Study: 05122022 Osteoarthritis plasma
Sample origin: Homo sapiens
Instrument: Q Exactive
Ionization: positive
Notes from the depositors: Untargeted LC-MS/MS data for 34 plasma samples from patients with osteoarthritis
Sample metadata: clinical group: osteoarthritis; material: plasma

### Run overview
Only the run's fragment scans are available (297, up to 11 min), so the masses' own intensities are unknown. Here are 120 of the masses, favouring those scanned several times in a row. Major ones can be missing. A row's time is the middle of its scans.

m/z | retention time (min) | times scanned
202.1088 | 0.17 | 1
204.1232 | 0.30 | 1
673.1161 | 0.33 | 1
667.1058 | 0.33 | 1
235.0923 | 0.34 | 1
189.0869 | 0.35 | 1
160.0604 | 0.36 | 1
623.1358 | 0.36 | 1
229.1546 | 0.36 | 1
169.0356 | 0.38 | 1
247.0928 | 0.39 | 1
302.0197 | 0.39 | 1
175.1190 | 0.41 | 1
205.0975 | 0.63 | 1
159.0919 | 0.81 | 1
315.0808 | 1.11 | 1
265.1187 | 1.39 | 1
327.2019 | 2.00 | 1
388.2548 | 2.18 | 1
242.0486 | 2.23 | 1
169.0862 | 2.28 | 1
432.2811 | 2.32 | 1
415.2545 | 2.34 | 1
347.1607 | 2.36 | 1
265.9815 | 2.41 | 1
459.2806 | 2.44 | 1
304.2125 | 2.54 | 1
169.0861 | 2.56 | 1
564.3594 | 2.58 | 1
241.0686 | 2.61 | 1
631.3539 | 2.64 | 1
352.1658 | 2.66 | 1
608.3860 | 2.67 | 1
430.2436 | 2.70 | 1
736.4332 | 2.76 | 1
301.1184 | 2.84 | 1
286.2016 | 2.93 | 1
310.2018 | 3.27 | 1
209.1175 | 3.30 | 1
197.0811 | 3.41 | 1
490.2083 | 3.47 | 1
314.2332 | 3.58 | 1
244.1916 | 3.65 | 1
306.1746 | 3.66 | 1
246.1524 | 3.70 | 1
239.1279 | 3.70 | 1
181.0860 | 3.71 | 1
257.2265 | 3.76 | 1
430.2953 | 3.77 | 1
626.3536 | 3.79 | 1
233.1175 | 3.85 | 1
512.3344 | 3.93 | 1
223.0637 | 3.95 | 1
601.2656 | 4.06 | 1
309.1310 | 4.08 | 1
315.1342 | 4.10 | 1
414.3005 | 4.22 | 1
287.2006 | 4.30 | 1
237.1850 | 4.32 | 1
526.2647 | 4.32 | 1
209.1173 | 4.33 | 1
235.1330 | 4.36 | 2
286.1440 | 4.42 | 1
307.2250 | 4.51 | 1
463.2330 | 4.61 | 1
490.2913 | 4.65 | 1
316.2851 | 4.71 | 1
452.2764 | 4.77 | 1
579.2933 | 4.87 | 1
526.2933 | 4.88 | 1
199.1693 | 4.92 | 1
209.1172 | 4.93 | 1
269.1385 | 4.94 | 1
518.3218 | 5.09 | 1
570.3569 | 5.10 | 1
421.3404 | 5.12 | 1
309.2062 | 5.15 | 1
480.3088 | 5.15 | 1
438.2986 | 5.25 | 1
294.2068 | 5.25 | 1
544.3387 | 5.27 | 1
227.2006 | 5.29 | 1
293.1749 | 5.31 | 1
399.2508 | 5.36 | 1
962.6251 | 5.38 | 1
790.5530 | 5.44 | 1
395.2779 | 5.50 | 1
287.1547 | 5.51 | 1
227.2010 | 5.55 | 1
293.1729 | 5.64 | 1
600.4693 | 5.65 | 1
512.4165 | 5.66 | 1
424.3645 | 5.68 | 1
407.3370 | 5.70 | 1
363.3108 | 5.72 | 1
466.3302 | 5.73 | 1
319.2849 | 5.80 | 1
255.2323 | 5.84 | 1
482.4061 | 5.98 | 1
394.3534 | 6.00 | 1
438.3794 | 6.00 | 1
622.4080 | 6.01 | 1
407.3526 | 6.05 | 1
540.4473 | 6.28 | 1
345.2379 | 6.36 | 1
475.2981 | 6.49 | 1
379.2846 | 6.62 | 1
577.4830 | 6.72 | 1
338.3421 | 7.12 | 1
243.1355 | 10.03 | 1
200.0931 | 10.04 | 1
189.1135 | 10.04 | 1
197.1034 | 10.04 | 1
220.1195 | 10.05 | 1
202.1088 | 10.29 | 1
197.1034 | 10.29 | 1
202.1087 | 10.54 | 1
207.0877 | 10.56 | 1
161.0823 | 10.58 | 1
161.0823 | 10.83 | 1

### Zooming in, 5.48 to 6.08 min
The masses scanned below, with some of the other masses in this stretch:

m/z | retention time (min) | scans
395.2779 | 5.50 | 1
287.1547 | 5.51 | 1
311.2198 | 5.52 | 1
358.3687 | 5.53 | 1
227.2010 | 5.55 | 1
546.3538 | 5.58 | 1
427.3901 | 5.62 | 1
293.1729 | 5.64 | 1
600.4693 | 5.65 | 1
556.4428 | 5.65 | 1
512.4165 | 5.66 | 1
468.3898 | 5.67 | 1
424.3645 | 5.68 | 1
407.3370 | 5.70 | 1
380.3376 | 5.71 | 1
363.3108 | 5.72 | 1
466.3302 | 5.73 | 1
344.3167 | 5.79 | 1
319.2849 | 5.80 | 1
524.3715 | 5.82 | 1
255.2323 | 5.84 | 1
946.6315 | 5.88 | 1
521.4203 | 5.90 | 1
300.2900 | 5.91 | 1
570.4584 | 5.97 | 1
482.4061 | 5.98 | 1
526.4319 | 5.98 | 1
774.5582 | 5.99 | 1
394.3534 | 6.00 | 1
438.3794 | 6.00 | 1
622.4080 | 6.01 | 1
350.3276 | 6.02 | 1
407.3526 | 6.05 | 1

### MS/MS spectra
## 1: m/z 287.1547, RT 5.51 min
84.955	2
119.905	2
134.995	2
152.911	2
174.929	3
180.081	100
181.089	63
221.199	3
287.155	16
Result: Likely formula C20H18N2 ([M+H]+, ion C20H19N2+). (p = 0.83).
Assigned peaks: m/z 180.081 C13H10N+; m/z 181.089 C13H11N+•; m/z 287.155 C20H19N2+ precursor

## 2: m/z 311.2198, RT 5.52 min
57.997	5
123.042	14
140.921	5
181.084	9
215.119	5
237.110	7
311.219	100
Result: Tentative composition C16H32NaO4+. (p = 0.72).
Assigned peaks: m/z 123.042 C5H8NaO2+; m/z 181.084 C8H14NaO3+; m/z 311.219 C16H32NaO4+ precursor

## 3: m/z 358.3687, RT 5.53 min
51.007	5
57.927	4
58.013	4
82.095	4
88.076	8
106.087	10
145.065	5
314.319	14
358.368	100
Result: Composition C22H48NO2+; not identified further. (p = 0.97).
Assigned peaks: m/z 88.076 C4H10NO+; m/z 106.087 C4H12NO2+; m/z 358.368 C22H48NO2+ precursor

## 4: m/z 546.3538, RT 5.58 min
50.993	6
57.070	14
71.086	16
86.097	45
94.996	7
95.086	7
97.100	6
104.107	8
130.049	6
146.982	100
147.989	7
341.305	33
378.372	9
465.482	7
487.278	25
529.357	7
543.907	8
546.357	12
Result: Likely formula C26H54NO7P ([M+Na]+, ion C26H54NNaO7P+). (p = 0.96). Class: Glycerophospholipids.
Assigned peaks: m/z 57.070 C4H9+; m/z 71.086 C5H11+; m/z 86.097 C5H12N+; m/z 95.086 C7H11+; m/z 97.100 C7H13+; m/z 104.107 C5H14NO+; m/z 130.049 C3H9NNaO3+; m/z 146.982 C2H5NaO4P+; m/z 341.305 C21H41O3+; m/z 487.278 C23H45NaO7P+; m/z 546.357 C26H54NNaO7P+ precursor

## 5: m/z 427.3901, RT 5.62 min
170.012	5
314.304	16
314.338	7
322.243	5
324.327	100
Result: Likely formula C25H50N2O3 ([M+H]+, ion C25H51N2O3+). (p = 0.77).
Candidates for C25H50N2O3 [M+H]+, with the chance of each: carboxymethyl-dimethyl-[3-(octadecanoylamino)propyl]azanium, CCCCCCCCCCCCCCCCCC(=O)NCCC[N+](C)(C)CC(=O)[O-], p=40%; CC(C)CCCCCCCCCCCCCCC(=O)NCCC[N+](C)(C)CC(=O)[O-], p=7%; something else, p=53%
Assigned peaks: m/z 324.327 C21H42NO+

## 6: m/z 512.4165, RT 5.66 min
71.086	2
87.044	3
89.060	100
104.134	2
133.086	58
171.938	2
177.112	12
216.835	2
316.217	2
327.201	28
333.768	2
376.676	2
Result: Likely formula C26H54O8 ([M+NH4]+, ion C26H58NO8+). (p = 0.96). Class: Organooxygen compounds.
Assigned peaks: m/z 89.060 C4H9O2+; m/z 133.086 C6H13O3+; m/z 177.112 C8H17O4+; m/z 327.201 C14H31O8+

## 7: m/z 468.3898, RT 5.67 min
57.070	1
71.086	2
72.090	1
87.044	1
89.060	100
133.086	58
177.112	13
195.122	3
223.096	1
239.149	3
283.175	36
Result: Likely formula C24H50O7 ([M+NH4]+, ion C24H54NO7+). (p = 0.90). Class: Organooxygen compounds.
Candidates for C24H50O7 [M+NH4]+, with the chance of each: Hexaethylene glycol monododecyl ether, CCCCCCCCCCCCOCCOCCOCCOCCOCCOCCO, p=15%; CCCCCCCCCCC(C)OCCOCCOCCOCCOCCOCCO (in silico), p=5%; CCCCCCCC(CCCC)OCCOCCOCCOCCOCCOCCO, p=4%; something else, p=76%
Assigned peaks: m/z 283.175 C12H27O7+

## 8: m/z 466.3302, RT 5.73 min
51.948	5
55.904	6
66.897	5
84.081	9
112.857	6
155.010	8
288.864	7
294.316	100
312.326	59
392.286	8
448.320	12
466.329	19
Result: Likely formula C23H48NO6P ([M+H]+, ion C23H49NO6P+). (p = 0.96). Class: Glycerophospholipids.
Assigned peaks: m/z 84.081 C5H10N+; m/z 155.010 C3H8O5P+; m/z 294.316 C20H40N+; m/z 312.326 C20H42NO+; m/z 448.320 C23H47NO5P+; m/z 466.329 C23H49NO6P+ precursor

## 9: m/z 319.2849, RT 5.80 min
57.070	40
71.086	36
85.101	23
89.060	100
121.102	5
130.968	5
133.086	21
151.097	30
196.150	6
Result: C18H38O4, seen as [M+H]+. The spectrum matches Triethylene Glycol Monododecyl Ether, C(CC)CCCCCCCCCOCCOCCOCCO (MSI level 2). The spectrum does not place double bonds or branches.
Assigned peaks: m/z 57.070 C4H9+; m/z 71.086 C5H11+; m/z 85.101 C6H13+; m/z 151.097 C6H15O4+

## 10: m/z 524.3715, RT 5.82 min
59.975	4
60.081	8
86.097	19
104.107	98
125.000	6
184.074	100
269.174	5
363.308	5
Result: Lipid: LPC 18:0 (C26H54NO7P, [M+H]+).
Assigned peaks: m/z 60.081 C3H10N+; m/z 86.097 C5H12N+; m/z 104.107 C5H14NO+; m/z 125.000 C2H6O4P+; m/z 184.074 C5H15NO4P+

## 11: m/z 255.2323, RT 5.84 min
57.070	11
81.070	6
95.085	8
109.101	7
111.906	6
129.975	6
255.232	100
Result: Composition C16H31O2+; not identified further. (p = 0.98).
Candidates for C16H30O2 [M+H]+, with the chance of each: 7Z-Tetradecenyl acetate, CCCCCCC=CCCCCCCOC(C)=O, p=19%; something else, p=81%
Assigned peaks: m/z 57.070 C4H9+; m/z 81.070 C6H9+; m/z 95.085 C7H11+; m/z 109.101 C8H13+; m/z 255.232 C16H31O2+ precursor

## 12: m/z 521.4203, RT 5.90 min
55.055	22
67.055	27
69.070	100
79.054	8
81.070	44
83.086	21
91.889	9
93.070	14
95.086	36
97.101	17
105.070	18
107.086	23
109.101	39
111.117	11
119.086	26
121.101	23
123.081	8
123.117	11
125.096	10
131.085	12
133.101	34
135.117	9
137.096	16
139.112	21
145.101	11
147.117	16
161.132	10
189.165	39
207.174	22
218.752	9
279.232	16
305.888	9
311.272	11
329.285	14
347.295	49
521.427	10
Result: Likely formula C32H56O5 ([M+H]+, ion C32H57O5+). (p = 0.70).
Assigned peaks: m/z 55.055 C4H7+; m/z 67.055 C5H7+; m/z 69.070 C5H9+; m/z 79.054 C6H7+; m/z 81.070 C6H9+; m/z 83.086 C6H11+; m/z 93.070 C7H9+; m/z 95.086 C7H11+; m/z 97.101 C7H13+; m/z 105.070 C8H9+; m/z 107.086 C8H11+; m/z 109.101 C8H13+; m/z 111.117 C8H15+; m/z 119.086 C9H11+; m/z 121.101 C9H13+; m/z 123.081 C8H11O+; m/z 123.117 C9H15+; m/z 125.096 C8H13O+; m/z 131.085 C10H11+; m/z 133.101 C10H13+; m/z 135.117 C10H15+; m/z 137.096 C9H13O+; m/z 139.112 C9H15O+; m/z 145.101 C11H13+; m/z 147.117 C11H15+; m/z 161.132 C12H17+; m/z 189.165 C14H21+; m/z 207.174 C14H23O+; m/z 279.232 C18H31O2+; m/z 329.285 C23H37O+; m/z 347.295 C23H39O2+

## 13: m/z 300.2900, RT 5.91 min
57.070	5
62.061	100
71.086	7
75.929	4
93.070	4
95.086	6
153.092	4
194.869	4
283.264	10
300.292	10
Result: [M+H]+ of Palmitoylethanolamide (C18H37NO2); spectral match. CCCCCCCCCCCCCCCC(=O)NCCO In shorthand, NAE 16:0. Branching and double-bond position are not determined by this spectrum. Class: Carboximidic acids and derivatives.
Assigned peaks: m/z 57.070 C4H9+; m/z 62.061 C2H8NO+; m/z 71.086 C5H11+; m/z 95.086 C7H11+; m/z 283.264 C18H35O2+; m/z 300.292 C18H38NO2+ precursor

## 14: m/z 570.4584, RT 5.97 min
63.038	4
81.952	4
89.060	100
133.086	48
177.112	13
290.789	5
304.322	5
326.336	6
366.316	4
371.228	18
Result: Likely formula C29H60O9 ([M+NH4]+, ion C29H64NO9+). (p = 0.94). Class: Organooxygen compounds.
Candidates for C29H60O9 [M+NH4]+, with the chance of each: CCCCCCCCCCCC(C)OCCOCCOCCOCCOCCOCCOCCOCCO, p=26%; CCCCCCCCCCCCCOCCOCCOCCOCCOCCOCCOCCOCCO, p=14%; CCCCCCCCCCC(CC)OCCOCCOCCOCCOCCOCCOCCOCCO (in silico), p=4%; CCCCCCC(CCCCCC)OCCOCCOCCOCCOCCOCCOCCOCCO (in silico), p=3%; something else, p=53%
Assigned peaks: m/z 89.060 C4H9O2+; m/z 133.086 C6H13O3+; m/z 177.112 C8H17O4+; m/z 371.228 C16H35O9+

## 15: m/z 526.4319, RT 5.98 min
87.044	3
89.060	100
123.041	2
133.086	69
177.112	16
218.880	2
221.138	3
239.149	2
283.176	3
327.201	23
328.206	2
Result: Likely formula C27H56O8 ([M+NH4]+, ion C27H60NO8+). (p = 0.99). Class: Organooxygen compounds.
Candidates for C27H56O8 [M+NH4]+, with the chance of each: CCCCCCCCCCCCCOCCOCCOCCOCCOCCOCCOCCO, p=19%; CCCCCCCCCCCC(C)OCCOCCOCCOCCOCCOCCOCCO (in silico), p=10%; something else, p=71%
Assigned peaks: m/z 327.201 C14H31O8+

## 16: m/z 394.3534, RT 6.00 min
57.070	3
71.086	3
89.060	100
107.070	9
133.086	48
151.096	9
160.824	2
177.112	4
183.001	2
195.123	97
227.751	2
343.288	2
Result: Likely formula C21H44O5 ([M+NH4]+, ion C21H48NO5+). (p = 0.98). Class: Organooxygen compounds.
Candidates for C21H44O5 [M+NH4]+, with the chance of each: 2-[2-[2-(2-tridecoxyethoxy)ethoxy]ethoxy]ethanol, CCCCCCCCCCCCCOCCOCCOCCOCCO, p=13%; 2-[2-[2-(2-tridecan-7-yloxyethoxy)ethoxy]ethoxy]ethanol, CCCCCCC(CCCCCC)OCCOCCOCCOCCO, p=6%; CCCCCCCCCCCC(C)OCCOCCOCCOCCO (in silico), p=4%; something else, p=77%
Assigned peaks: m/z 107.070 C4H11O3+; m/z 151.096 C6H15O4+; m/z 195.123 C8H19O5+

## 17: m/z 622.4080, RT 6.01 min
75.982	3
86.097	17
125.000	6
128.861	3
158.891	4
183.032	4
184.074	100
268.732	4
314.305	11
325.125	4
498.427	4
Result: Likely formula C31H61NO9P ([M]+, ion C31H61NO9P+). (p = 0.93). Class: Glycerophospholipids.
Assigned peaks: m/z 86.097 C5H12N+; m/z 125.000 C2H6O4P+; m/z 184.074 C5H15NO4P+; m/z 314.305 C19H40NO2+

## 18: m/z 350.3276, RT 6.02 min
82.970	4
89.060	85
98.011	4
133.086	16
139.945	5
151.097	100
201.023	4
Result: Likely formula C19H40O4 ([M+NH4]+, ion C19H44NO4+). (p = 0.94). Class: Organooxygen compounds.
Candidates for C19H40O4 [M+NH4]+, with the chance of each: 2-[2-(2-tridecoxyethoxy)ethoxy]ethanol, CCCCCCCCCCCCCOCCOCCOCCO, p=50%; 2-[2-(2-tridecan-2-yloxyethoxy)ethoxy]ethanol, CCCCCCCCCCCC(C)OCCOCCOCCO, p=9%; something else, p=41%
Assigned peaks: m/z 151.097 C6H15O4+

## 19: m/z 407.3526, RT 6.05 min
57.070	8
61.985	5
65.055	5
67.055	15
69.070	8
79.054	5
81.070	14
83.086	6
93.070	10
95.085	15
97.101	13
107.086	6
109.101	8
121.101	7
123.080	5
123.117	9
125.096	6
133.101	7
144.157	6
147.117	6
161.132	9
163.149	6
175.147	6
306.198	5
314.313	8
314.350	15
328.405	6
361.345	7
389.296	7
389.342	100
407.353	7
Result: Composition C26H47O3+; not identified further. (p = 0.99).
Assigned peaks: m/z 57.070 C4H9+; m/z 67.055 C5H7+; m/z 69.070 C5H9+; m/z 79.054 C6H7+; m/z 81.070 C6H9+; m/z 83.086 C6H11+; m/z 93.070 C7H9+; m/z 95.085 C7H11+; m/z 97.101 C7H13+; m/z 107.086 C8H11+; m/z 109.101 C8H13+; m/z 121.101 C9H13+; m/z 123.080 C8H11O+; m/z 123.117 C9H15+; m/z 125.096 C8H13O+; m/z 133.101 C10H13+; m/z 147.117 C11H15+; m/z 161.132 C12H17+; m/z 163.149 C12H19+; m/z 175.147 C13H19+; m/z 389.342 C26H45O2+; m/z 407.353 C26H47O3+ precursor

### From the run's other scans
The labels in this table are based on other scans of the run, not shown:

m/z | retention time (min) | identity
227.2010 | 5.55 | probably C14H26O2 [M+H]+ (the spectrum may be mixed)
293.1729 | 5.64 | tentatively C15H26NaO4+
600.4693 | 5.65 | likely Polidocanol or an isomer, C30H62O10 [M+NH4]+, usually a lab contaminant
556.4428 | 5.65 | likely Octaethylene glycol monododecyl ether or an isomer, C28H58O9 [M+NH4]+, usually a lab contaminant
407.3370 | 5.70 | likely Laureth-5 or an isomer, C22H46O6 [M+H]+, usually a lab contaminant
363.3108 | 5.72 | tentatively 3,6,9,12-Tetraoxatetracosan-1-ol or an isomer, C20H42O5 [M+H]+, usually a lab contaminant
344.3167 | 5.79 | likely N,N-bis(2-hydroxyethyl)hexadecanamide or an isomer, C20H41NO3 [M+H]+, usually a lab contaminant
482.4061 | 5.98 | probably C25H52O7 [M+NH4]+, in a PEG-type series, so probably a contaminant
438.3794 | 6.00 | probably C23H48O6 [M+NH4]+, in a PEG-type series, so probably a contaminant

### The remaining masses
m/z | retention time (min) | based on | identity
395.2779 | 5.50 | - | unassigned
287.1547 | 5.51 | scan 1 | probably C20H18N2 [M+H]+
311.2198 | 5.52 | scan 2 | tentatively C16H32NaO4+
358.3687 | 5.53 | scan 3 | C22H48NO2+
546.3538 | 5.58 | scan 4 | probably C26H54NO7P [M+Na]+
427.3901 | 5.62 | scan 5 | probably C25H50N2O3 [M+H]+
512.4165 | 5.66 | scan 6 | probably C26H54O8 [M+NH4]+, in a PEG-type series, so probably a contaminant
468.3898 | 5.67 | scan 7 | probably C24H50O7 [M+NH4]+, in a PEG-type series, so probably a contaminant
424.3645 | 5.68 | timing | probably [M+NH4]+ of the molecule that gives 407.3370 (likely Laureth-5 or an isomer), usually a lab contaminant
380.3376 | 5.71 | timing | probably [M+NH4]+ of the molecule that gives 363.3108 (tentatively 3,6,9,12-Tetraoxatetracosan-1-ol or an isomer), usually a lab contaminant
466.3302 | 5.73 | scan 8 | probably C23H48NO6P [M+H]+
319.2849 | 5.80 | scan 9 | putatively Triethylene Glycol Monododecyl Ether or an isomer, C18H38O4 [M+H]+, usually a lab contaminant
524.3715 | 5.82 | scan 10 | LPC 18:0, C26H54NO7P [M+H]+
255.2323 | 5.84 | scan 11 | C16H31O2+
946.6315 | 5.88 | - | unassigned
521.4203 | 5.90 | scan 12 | probably C32H56O5 [M+H]+
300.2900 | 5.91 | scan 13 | putatively Palmitoylethanolamide or an isomer, C18H37NO2 [M+H]+
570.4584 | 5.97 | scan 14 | probably C29H60O9 [M+NH4]+, in a PEG-type series, so probably a contaminant
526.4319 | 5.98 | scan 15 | probably C27H56O8 [M+NH4]+, in a PEG-type series, so probably a contaminant
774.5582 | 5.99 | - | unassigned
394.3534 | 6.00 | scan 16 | probably C21H44O5 [M+NH4]+, in a PEG-type series, so probably a contaminant
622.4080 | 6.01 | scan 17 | probably C31H61NO9P [M]+
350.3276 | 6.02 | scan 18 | probably C19H40O4 [M+NH4]+, in a PEG-type series, so probably a contaminant
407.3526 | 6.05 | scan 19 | C26H47O3+

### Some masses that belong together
- At 5.70 min, 2 masses probably come from one molecule, likely Laureth-5 or an isomer (C22H46O6), usually a lab contaminant: 407.3370 [M+H]+ and 424.3645 [M+NH4]+.
- At 5.72 min, 2 masses probably come from one molecule, tentatively 3,6,9,12-Tetraoxatetracosan-1-ol or an isomer (C20H42O5), usually a lab contaminant: 363.3108 [M+H]+ and 380.3376 [M+NH4]+.